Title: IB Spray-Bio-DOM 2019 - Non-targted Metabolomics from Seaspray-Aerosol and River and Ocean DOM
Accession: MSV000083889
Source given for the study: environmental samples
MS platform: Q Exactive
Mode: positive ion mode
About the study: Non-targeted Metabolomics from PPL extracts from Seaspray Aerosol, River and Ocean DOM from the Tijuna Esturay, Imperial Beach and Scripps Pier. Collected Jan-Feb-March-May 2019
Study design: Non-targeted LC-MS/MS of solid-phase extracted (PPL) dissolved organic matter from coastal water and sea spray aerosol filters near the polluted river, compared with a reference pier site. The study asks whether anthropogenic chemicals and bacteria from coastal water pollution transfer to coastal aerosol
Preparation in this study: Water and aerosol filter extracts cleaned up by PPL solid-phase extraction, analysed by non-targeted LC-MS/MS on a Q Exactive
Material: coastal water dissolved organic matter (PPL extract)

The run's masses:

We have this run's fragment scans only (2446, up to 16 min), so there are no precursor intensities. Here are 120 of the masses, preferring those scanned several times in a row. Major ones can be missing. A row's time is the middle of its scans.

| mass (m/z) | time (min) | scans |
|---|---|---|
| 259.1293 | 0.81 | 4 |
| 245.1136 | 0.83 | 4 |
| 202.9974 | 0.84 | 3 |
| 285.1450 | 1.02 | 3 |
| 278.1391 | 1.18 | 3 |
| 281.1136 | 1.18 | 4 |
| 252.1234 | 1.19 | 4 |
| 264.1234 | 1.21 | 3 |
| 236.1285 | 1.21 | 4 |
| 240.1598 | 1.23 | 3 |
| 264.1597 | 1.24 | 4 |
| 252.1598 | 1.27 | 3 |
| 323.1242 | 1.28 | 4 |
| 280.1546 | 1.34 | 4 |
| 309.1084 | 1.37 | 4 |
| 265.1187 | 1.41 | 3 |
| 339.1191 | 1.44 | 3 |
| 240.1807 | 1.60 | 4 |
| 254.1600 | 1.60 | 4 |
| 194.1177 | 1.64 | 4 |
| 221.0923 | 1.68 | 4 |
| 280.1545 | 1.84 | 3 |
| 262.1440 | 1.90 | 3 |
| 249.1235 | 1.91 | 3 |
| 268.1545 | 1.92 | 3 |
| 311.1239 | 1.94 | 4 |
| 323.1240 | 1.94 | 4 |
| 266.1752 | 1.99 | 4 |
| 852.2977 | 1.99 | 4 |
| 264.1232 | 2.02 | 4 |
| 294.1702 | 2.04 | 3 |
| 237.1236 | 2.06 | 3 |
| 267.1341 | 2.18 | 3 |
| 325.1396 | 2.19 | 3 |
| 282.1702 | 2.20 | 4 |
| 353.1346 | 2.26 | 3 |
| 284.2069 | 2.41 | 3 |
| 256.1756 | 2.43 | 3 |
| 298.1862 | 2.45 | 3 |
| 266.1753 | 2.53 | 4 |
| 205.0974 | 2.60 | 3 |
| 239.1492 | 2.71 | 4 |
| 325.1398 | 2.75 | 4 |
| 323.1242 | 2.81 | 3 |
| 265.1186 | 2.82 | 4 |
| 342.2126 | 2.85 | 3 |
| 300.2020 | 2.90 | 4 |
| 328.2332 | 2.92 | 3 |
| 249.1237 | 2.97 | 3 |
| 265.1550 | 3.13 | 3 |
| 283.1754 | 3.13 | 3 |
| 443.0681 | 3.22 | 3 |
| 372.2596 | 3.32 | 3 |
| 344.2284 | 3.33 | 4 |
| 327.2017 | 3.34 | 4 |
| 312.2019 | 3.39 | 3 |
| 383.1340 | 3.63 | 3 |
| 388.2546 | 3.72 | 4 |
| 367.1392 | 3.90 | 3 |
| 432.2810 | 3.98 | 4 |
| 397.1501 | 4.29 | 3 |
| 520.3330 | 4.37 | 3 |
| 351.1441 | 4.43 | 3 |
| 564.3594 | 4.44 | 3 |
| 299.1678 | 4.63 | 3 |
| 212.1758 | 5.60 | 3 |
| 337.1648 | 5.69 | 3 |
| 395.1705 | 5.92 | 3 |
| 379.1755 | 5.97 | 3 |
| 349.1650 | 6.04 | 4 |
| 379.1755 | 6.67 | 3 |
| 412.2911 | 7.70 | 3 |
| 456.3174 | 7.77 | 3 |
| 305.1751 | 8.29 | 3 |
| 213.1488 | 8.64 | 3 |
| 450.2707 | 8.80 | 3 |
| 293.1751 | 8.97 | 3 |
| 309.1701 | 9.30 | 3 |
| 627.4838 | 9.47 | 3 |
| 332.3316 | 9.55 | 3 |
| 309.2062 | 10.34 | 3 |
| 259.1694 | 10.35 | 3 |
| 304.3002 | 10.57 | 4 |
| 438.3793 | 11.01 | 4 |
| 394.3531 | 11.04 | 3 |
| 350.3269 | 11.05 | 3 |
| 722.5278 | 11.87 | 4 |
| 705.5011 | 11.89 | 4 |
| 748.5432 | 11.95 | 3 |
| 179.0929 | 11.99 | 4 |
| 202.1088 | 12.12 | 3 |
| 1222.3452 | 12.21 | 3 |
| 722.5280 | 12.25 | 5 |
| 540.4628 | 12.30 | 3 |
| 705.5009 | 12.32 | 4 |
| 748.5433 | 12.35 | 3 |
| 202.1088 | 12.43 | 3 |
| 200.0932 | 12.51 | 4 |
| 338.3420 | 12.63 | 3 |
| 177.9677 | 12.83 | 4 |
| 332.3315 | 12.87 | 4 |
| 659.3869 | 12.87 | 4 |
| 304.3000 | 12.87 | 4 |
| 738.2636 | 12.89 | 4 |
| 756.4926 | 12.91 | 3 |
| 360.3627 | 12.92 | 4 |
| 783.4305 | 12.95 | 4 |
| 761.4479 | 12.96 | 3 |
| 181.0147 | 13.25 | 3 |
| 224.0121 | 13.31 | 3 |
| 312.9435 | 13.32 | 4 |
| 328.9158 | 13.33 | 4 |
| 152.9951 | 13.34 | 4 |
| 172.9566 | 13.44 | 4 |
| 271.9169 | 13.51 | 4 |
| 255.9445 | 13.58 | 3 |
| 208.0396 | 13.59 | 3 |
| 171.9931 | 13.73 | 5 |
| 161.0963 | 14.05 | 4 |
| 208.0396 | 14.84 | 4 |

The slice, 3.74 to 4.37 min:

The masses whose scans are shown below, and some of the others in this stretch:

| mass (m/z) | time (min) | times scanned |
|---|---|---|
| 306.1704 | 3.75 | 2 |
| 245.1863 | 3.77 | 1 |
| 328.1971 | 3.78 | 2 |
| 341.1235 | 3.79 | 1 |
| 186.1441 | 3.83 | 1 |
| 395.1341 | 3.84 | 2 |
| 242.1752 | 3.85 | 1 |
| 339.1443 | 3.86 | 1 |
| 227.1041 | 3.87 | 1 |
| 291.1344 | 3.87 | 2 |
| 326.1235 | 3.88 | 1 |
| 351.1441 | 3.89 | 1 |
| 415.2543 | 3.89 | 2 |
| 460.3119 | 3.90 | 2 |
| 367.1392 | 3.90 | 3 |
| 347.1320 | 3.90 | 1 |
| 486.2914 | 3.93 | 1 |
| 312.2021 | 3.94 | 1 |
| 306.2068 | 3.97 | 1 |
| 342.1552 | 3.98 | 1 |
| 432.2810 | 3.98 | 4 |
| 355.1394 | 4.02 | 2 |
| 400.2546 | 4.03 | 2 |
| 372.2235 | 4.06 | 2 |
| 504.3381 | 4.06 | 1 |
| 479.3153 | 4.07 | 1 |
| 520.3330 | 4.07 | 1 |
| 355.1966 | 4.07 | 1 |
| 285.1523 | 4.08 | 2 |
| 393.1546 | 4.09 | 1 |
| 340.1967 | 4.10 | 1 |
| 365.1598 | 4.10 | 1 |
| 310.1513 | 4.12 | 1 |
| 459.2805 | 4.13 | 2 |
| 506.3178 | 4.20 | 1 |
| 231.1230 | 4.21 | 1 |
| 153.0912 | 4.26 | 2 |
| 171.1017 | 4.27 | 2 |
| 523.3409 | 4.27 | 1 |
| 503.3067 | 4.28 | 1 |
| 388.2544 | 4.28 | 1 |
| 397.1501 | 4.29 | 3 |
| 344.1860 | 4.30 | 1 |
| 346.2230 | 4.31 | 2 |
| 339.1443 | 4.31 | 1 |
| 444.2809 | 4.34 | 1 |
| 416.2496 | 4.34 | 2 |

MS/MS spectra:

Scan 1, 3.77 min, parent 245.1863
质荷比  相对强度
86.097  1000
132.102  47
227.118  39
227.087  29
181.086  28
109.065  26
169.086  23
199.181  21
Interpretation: Ion C12H25N2O3+, likely [M+H]+ of C12H24N2O3; structure open. (p = 0.96). Likely class: Carboxylic acids and derivatives.
Peaks: 132.102 = C6H14NO2+; 86.097 = C5H12N+
Possible structures for C12H24N2O3 [M+H]+ (probability): Isoleucylisoleucine, CCC(C)C(N)C(=O)NC(C(=O)O)C(C)CC, p=0.06; Leucylleucine, CC(C)CC(N)C(=O)NC(CC(C)C)C(=O)O, p=0.05; H-Leu-Ile-OH, CCC(C)C(NC(=O)C(N)CC(C)C)C(=O)O, p=0.05; H-Ile-Leu-OH, CCC(C)C(N)C(=O)NC(CC(C)C)C(=O)O, p=0.04; something else, p=0.80

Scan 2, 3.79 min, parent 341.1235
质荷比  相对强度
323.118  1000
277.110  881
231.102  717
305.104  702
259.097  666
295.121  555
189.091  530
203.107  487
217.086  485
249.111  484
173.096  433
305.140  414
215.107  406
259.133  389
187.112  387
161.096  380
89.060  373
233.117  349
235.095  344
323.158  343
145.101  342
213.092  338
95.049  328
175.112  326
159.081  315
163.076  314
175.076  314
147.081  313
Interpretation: Ion C16H21O8+, likely [M+H]+ of C16H20O8; structure open. (p = 0.95).
Peaks: 259.097 = C15H15O4+; 233.117 = C14H17O3+; 231.102 = C14H15O3+; 217.086 = C13H13O3+; 215.107 = C14H15O2+; 213.092 = C14H13O2+; 203.107 = C13H15O2+; 189.091 = C12H13O2+; 187.112 = C13H15O+; 175.112 = C12H15O+; 175.076 = C11H11O2+; 173.096 = C12H13O+; 163.076 = C10H11O2+; 161.096 = C11H13O+; 159.081 = C11H11O+; 147.081 = C10H11O+; 145.101 = C11H13+; 95.049 = C6H7O+; 89.060 = C4H9O2+

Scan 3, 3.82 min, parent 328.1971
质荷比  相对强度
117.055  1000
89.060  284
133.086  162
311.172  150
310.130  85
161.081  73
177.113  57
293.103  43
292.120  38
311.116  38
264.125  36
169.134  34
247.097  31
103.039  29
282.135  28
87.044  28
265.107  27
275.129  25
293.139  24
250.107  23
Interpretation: [M+NH4]+ of C13H26O8; a weak lead is COC(=O)COCCOCCOCCOCCOCCO or something close to it. (p = 0.52).
Peaks: 177.113 = C8H17O4+; 161.081 = C7H13O4+; 133.086 = C6H13O3+; 117.055 = C5H9O3+; 89.060 = C4H9O2+
Possible structures for C13H26O8 [M+NH4]+ (probability): COC(=O)COCCOCCOCCOCCOCCO, p=0.24; something else, p=0.76

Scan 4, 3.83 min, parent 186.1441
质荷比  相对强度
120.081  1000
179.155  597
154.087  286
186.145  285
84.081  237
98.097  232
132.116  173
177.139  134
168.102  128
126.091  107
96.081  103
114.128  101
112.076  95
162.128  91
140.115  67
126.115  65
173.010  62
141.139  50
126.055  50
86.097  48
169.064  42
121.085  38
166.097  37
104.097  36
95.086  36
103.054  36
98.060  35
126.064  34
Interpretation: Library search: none. No confident formula.

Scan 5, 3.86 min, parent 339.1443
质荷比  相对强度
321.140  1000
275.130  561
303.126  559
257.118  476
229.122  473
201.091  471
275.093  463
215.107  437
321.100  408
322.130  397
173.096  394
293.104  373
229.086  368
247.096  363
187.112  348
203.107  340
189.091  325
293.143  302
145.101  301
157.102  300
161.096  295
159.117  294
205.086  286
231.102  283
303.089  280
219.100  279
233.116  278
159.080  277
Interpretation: Ion C17H23O7+, likely [M+H]+ of C17H22O7; structure open. (p = 0.93).
Peaks: 257.118 = C16H17O3+; 247.096 = C14H15O4+ (loss of C3H8O3); 231.102 = C14H15O3+; 229.122 = C15H17O2+; 229.086 = C14H13O3+; 215.107 = C14H15O2+; 205.086 = C12H13O3+; 203.107 = C13H15O2+; 201.091 = C13H13O2+; 189.091 = C12H13O2+; 187.112 = C13H15O+; 173.096 = C12H13O+; 161.096 = C11H13O+; 159.117 = C12H15+; 159.080 = C11H11O+; 157.102 = C12H13+; 145.101 = C11H13+

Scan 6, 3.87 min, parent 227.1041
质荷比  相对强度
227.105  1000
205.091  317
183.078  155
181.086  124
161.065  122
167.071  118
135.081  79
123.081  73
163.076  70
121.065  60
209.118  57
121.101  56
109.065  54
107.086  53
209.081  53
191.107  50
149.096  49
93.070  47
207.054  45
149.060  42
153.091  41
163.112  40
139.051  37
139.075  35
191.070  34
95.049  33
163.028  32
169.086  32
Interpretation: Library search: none. No confident formula. Low-mass fragments fit 169.086 C9H13O3+, 163.112 C11H15O+, 149.096 C10H13O+, 135.081 C9H11O+, 123.081 C8H11O+, 121.101 C9H13+, 121.065 C8H9O+, 109.065 C7H9O+, 107.086 C8H11+, 95.049 C6H7O+, 93.070 C7H9+.

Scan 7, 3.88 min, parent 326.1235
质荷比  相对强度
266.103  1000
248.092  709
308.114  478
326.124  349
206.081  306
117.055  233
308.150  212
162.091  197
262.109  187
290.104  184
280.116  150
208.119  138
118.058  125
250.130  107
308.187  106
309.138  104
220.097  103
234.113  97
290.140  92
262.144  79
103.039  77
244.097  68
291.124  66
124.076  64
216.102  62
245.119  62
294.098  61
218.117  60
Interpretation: [M+H]+ of C15H19NO7; a weak lead is O=C(O)CCCC(NC(Cc1ccc(O)cc1)C(=O)O)C(=O)O or something close to it. (p = 0.57).
Peaks: 326.124 = precursor; 308.114 = C15H18NO6+ (loss of H2O); 294.098 = C14H16NO6+ (loss of CH4O); 290.104 = C15H16NO5+ (loss of 2 H2O); 266.103 = C13H16NO5+ (loss of C2H4O2); 248.092 = C13H14NO4+ (loss of C2H6O3); 244.097 = C14H14NO3+; 234.113 = C13H16NO3+ (loss of C2H4O4); 220.097 = C12H14NO3+; 218.117 = C13H16NO2+; 216.102 = C13H14NO2+; 206.081 = C11H12NO3+; 162.091 = C10H12NO+; 124.076 = C7H10NO+; 117.055 = C5H9O3+; 103.039 = C4H7O3+
Possible structures for C15H19NO7 [M+H]+ (probability): O=C(O)CCCC(NC(Cc1ccc(O)cc1)C(=O)O)C(=O)O, p=0.28; CC(=O)OC(C)C(NC(Cc1ccc(O)cc1)C(=O)O)C(=O)O, p=0.18; something else, p=0.54

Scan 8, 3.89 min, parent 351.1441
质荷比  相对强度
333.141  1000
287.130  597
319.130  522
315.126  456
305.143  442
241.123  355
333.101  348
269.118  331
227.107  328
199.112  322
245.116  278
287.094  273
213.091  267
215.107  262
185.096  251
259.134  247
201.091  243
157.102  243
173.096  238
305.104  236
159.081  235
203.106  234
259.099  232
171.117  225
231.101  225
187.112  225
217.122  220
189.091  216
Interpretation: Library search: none. No confident formula. Mass differences fit C6H10O5 to 189.091. Low-mass fragments fit 171.117 C13H15+, 157.102 C12H13+.

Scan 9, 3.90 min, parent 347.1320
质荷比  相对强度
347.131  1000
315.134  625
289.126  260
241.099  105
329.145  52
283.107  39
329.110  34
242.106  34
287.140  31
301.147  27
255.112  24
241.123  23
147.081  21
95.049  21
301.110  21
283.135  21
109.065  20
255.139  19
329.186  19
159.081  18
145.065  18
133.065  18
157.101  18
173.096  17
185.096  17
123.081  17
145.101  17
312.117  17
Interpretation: Ion formula probably C13H24NaO9+. Another ion of the same compound would help confirm this.

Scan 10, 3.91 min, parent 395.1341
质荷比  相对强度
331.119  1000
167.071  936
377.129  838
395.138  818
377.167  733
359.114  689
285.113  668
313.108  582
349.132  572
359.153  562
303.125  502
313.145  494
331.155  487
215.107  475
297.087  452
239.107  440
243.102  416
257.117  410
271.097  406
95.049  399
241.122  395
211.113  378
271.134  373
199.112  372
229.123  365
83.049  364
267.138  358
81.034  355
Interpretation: Ion C19H23O9+, likely [M+H]+ of C19H22O9; structure open. (p = 0.86).
Peaks: 395.138 = precursor; 359.114 = C19H19O7+ (loss of 2 H2O); 331.119 = C18H19O6+ (loss of CH2O2 + H2O); 313.108 = C18H17O5+; 285.113 = C17H17O4+; 271.134 = C17H19O3+; 271.097 = C16H15O4+; 257.117 = C16H17O3+; 243.102 = C15H15O3+; 241.122 = C16H17O2+; 239.107 = C16H15O2+; 229.123 = C15H17O2+; 215.107 = C14H15O2+; 211.113 = C15H15O+; 199.112 = C14H15O+; 167.071 = C9H11O3+; 95.049 = C6H7O+; 83.049 = C5H7O+; 81.034 = C5H5O+

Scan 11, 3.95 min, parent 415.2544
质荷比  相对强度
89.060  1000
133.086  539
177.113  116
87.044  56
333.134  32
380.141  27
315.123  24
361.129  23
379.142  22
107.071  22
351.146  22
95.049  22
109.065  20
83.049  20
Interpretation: [M+H]+ of C18H38O10; best candidate, uncertain: Nonaethylene glycol, OCCOCCOCCOCCOCCOCCOCCOCCOCCO. (p = 0.64). Likely class: Organooxygen compounds.
Peaks: 177.113 = C8H17O4+; 133.086 = C6H13O3+; 89.060 = C4H9O2+; 87.044 = C4H7O2+
Possible structures for C18H38O10 [M+H]+ (probability): Nonaethylene glycol, OCCOCCOCCOCCOCCOCCOCCOCCOCCO, p=0.64; something else, p=0.36

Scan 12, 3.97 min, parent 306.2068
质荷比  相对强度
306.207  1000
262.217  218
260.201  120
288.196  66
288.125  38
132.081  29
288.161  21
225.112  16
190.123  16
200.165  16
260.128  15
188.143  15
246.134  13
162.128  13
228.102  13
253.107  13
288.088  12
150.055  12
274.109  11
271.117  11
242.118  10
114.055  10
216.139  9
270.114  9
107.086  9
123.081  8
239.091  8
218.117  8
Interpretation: Ion C18H28NO3+, likely [M+H]+ of C18H27NO3; structure open. (p = 0.70).
Peaks: 306.207 = precursor; 288.196 = C18H26NO2+ (loss of H2O); 262.217 = C17H28NO+ (loss of CO2); 260.201 = C17H26NO+ (loss of CH2O2); 216.139 = C14H18NO+ (loss of C4H10O2); 200.165 = C11H22NO2+; 190.123 = C12H16NO+; 188.143 = C13H18N+; 162.128 = C11H16N+; 150.055 = C8H8NO2+; 132.081 = C9H10N+; 114.055 = C5H8NO2+

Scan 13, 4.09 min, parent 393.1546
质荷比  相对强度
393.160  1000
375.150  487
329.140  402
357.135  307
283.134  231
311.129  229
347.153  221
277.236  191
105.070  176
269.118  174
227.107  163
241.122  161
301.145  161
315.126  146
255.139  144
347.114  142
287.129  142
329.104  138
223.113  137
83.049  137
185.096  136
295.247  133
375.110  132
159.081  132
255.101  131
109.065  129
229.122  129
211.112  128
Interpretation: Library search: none. No confident formula. Mass differences fit C2H6O to 347.114. Low-mass fragments fit 109.065 C7H9O+, 105.070 C8H9+, 83.049 C5H7O+.

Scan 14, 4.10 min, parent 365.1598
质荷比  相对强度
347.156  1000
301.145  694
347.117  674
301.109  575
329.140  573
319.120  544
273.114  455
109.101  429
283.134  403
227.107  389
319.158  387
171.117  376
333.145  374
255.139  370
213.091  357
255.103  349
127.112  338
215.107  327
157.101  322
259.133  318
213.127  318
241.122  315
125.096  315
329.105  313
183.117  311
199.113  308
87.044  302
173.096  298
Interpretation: Ion C19H25O7+, likely [M+H]+ of C19H24O7; structure open. (p = 0.87).
Peaks: 301.145 = C18H21O4+ (loss of CH2O2 + H2O); 283.134 = C18H19O3+; 273.114 = C16H17O4+ (loss of C3H8O3); 259.133 = C16H19O3+; 255.139 = C17H19O2+; 255.103 = C16H15O3+; 241.122 = C16H17O2+; 227.107 = C15H15O2+; 215.107 = C14H15O2+; 213.127 = C15H17O+; 213.091 = C14H13O2+; 199.113 = C14H15O+; 183.117 = C14H15+; 173.096 = C12H13O+; 171.117 = C13H15+; 157.101 = C12H13+; 127.112 = C8H15O+; 125.096 = C8H13O+; 109.101 = C8H13+; 87.044 = C4H7O2+

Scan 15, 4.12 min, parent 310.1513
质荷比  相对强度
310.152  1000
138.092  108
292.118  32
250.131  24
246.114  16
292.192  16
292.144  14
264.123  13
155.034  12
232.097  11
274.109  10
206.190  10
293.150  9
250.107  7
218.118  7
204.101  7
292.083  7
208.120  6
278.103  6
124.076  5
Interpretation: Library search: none. No confident formula. Mass differences fit C2H4O2 to 250.131. Low-mass fragments fit 138.092 C8H12NO+.

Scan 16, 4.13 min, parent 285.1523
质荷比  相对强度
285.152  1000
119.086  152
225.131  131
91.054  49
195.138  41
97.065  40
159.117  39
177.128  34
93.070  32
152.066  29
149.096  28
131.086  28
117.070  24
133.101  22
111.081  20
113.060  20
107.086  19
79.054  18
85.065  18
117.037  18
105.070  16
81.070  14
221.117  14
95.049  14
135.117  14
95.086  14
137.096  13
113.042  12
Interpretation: Ion formula probably C15H25O3S+. (p = 0.85).
Peaks: 285.152 = precursor; 225.131 = C13H21OS+ (loss of C2H4O2); 221.117 = C13H17O3+; 195.138 = C12H19O2+ (loss of C3H6OS); 177.128 = C12H17O+; 159.117 = C12H15+; 152.066 = C9H12S+•; 149.096 = C10H13O+; 137.096 = C9H13O+; 135.117 = C10H15+; 133.101 = C10H13+; 131.086 = C10H11+; 119.086 = C9H11+; 117.070 = C9H9+; 117.037 = C5H9OS+; 113.060 = C6H9O2+; 113.042 = C6H9S+; 111.081 = C7H11O+; 107.086 = C8H11+; 105.070 = C8H9+; 97.065 = C6H9O+; 95.086 = C7H11+; 95.049 = C6H7O+; 93.070 = C7H9+; 91.054 = C7H7+; 85.065 = C5H9O+; 81.070 = C6H9+; 79.054 = C6H7+

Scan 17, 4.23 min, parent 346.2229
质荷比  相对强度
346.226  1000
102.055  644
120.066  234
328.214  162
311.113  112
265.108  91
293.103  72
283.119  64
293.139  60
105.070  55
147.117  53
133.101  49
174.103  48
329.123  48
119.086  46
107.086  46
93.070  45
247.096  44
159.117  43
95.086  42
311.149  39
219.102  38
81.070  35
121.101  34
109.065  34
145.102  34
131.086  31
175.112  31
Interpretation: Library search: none. Tentative formulas, best first: C17H32NO6+ 0.82. If right, neutral C17H31NO6, [M+H]+. Assuming C17H32NO6+: fragment formulas: 175.112 C12H15O+, 159.117 C12H15+, 147.117 C11H15+, 145.102 C11H13+, 133.101 C10H13+, 131.086 C10H11+, 121.101 C9H13+, 120.066 C4H10NO3+, 119.086 C9H11+, 109.065 C7H9O+, 107.086 C8H11+, 105.070 C8H9+, 102.055 C4H8NO2+, 95.086 C7H11+, 93.070 C7H9+, 81.070 C6H9+.

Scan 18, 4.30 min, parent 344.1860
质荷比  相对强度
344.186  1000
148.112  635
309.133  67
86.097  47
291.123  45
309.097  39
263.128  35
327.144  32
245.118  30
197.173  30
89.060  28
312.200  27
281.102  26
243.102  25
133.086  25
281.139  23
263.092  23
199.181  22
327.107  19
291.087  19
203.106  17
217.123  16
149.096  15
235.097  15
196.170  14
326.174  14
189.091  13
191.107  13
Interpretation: Ion formula probably C20H26NO4+. (p = 0.85).
Peaks: 344.186 = precursor; 263.128 = C15H19O4+ (loss of C5H7N); 245.118 = C15H17O3+ (loss of C5H9NO); 148.112 = C10H14N+; 86.097 = C5H12N+

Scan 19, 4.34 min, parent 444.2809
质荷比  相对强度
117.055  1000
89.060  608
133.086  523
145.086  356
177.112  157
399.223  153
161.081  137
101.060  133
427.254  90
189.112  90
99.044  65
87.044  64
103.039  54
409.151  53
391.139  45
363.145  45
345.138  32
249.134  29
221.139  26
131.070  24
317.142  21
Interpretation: [M+NH4]+ of C19H38O10; a weak lead is CCOC(=O)CCOCCOCCOCCOCCOCCOCCOCCO or something close to it. (p = 0.52).
Peaks: 427.254 = C19H39O10+ (loss of NH3); 399.223 = C17H35O10+ (loss of C2H7N); 189.112 = C9H17O4+; 177.112 = C8H17O4+; 161.081 = C7H13O4+; 145.086 = C7H13O3+; 133.086 = C6H13O3+; 117.055 = C5H9O3+; 103.039 = C4H7O3+; 101.060 = C5H9O2+; 99.044 = C5H7O2+; 89.060 = C4H9O2+; 87.044 = C4H7O2+
Possible structures for C19H38O10 [M+NH4]+ (probability): CCOC(=O)CCOCCOCCOCCOCCOCCOCCOCCO, p=0.37; something else, p=0.63

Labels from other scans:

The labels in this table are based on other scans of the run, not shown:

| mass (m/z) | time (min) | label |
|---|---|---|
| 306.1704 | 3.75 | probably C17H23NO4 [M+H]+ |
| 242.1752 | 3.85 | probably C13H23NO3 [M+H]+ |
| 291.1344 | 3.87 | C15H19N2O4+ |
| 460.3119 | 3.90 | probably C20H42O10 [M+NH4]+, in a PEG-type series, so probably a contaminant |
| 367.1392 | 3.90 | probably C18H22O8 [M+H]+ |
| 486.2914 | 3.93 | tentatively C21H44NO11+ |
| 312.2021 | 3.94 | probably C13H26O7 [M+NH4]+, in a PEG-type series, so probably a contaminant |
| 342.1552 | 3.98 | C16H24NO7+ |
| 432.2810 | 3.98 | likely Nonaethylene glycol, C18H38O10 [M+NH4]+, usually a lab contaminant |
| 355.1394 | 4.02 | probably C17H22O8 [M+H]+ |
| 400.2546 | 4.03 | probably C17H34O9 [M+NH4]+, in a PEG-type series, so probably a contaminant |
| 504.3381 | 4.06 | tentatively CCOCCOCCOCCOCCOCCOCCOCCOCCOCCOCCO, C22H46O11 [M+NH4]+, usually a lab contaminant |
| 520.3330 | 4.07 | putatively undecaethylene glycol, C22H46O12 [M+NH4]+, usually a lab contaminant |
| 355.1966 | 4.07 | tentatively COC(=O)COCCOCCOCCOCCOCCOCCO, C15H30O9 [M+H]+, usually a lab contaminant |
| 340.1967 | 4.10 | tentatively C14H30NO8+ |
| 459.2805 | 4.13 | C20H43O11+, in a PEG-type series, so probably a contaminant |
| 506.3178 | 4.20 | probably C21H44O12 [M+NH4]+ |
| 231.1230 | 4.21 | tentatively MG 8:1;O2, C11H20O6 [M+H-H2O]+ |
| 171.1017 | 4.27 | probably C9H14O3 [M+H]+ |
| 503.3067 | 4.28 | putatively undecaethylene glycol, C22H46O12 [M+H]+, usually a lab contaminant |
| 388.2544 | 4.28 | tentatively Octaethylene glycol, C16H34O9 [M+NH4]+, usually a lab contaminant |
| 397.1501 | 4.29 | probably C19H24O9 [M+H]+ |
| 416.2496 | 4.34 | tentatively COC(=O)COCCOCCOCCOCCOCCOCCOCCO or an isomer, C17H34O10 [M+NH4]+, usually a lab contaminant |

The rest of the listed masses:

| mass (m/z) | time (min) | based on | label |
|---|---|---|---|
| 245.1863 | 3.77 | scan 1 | probably C12H24N2O3 [M+H]+ |
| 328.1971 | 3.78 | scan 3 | tentatively COC(=O)COCCOCCOCCOCCOCCO or an isomer, C13H26O8 [M+NH4]+, usually a lab contaminant |
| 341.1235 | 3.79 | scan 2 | probably C16H20O8 [M+H]+ |
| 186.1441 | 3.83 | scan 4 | unknown |
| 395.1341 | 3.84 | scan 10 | probably C19H22O9 [M+H]+ |
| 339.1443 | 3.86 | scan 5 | probably C17H22O7 [M+H]+ |
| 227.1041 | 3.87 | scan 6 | unknown |
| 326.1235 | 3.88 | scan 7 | tentatively O=C(O)CCCC(NC(Cc1ccc(O)cc1)C(=O)O)C(=O)O or an isomer, C15H19NO7 [M+H]+ |
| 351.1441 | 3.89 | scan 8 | unknown |
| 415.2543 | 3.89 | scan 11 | tentatively Nonaethylene glycol, C18H38O10 [M+H]+, usually a lab contaminant |
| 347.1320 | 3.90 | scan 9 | tentatively C13H24NaO9+ |
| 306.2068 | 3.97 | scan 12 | probably C18H27NO3 [M+H]+ |
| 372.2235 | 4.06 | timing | probably [M+NH4]+ of the molecule that gives 355.1966 (tentatively COC(=O)COCCOCCOCCOCCOCCOCCO), usually a lab contaminant |
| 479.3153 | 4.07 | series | likely an ethoxylated polymer, one of a series with steps of C2H4O |
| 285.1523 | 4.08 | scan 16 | tentatively C15H25O3S+ |
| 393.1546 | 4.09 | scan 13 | unknown |
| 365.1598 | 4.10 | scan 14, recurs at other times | probably C19H24O7 [M+H]+ (perhaps background, or a peak's tail) |
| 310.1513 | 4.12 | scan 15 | unknown |
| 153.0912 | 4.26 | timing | probably [M+H-H2O]+ of the molecule that gives 171.1017 (C9H14O3) |
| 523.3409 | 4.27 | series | likely an ethoxylated polymer, one of a series with steps of C2H4O |
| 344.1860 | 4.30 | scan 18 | tentatively C20H26NO4+ |
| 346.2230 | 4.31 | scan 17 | unknown |
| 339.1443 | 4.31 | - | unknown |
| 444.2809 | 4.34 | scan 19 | tentatively CCOC(=O)CCOCCOCCOCCOCCOCCOCCOCCO or an isomer, C19H38O10 [M+NH4]+, usually a lab contaminant |

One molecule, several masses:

- At 4.07 min, 2 masses probably come from one molecule, tentatively COC(=O)COCCOCCOCCOCCOCCOCCO (C15H30O9), usually a lab contaminant: 355.1966 [M+H]+ and 372.2235 [M+NH4]+.
- At 4.27 min, 2 masses probably come from one molecule, C9H14O3: 171.1017 [M+H]+ and 153.0912 [M+H-H2O]+.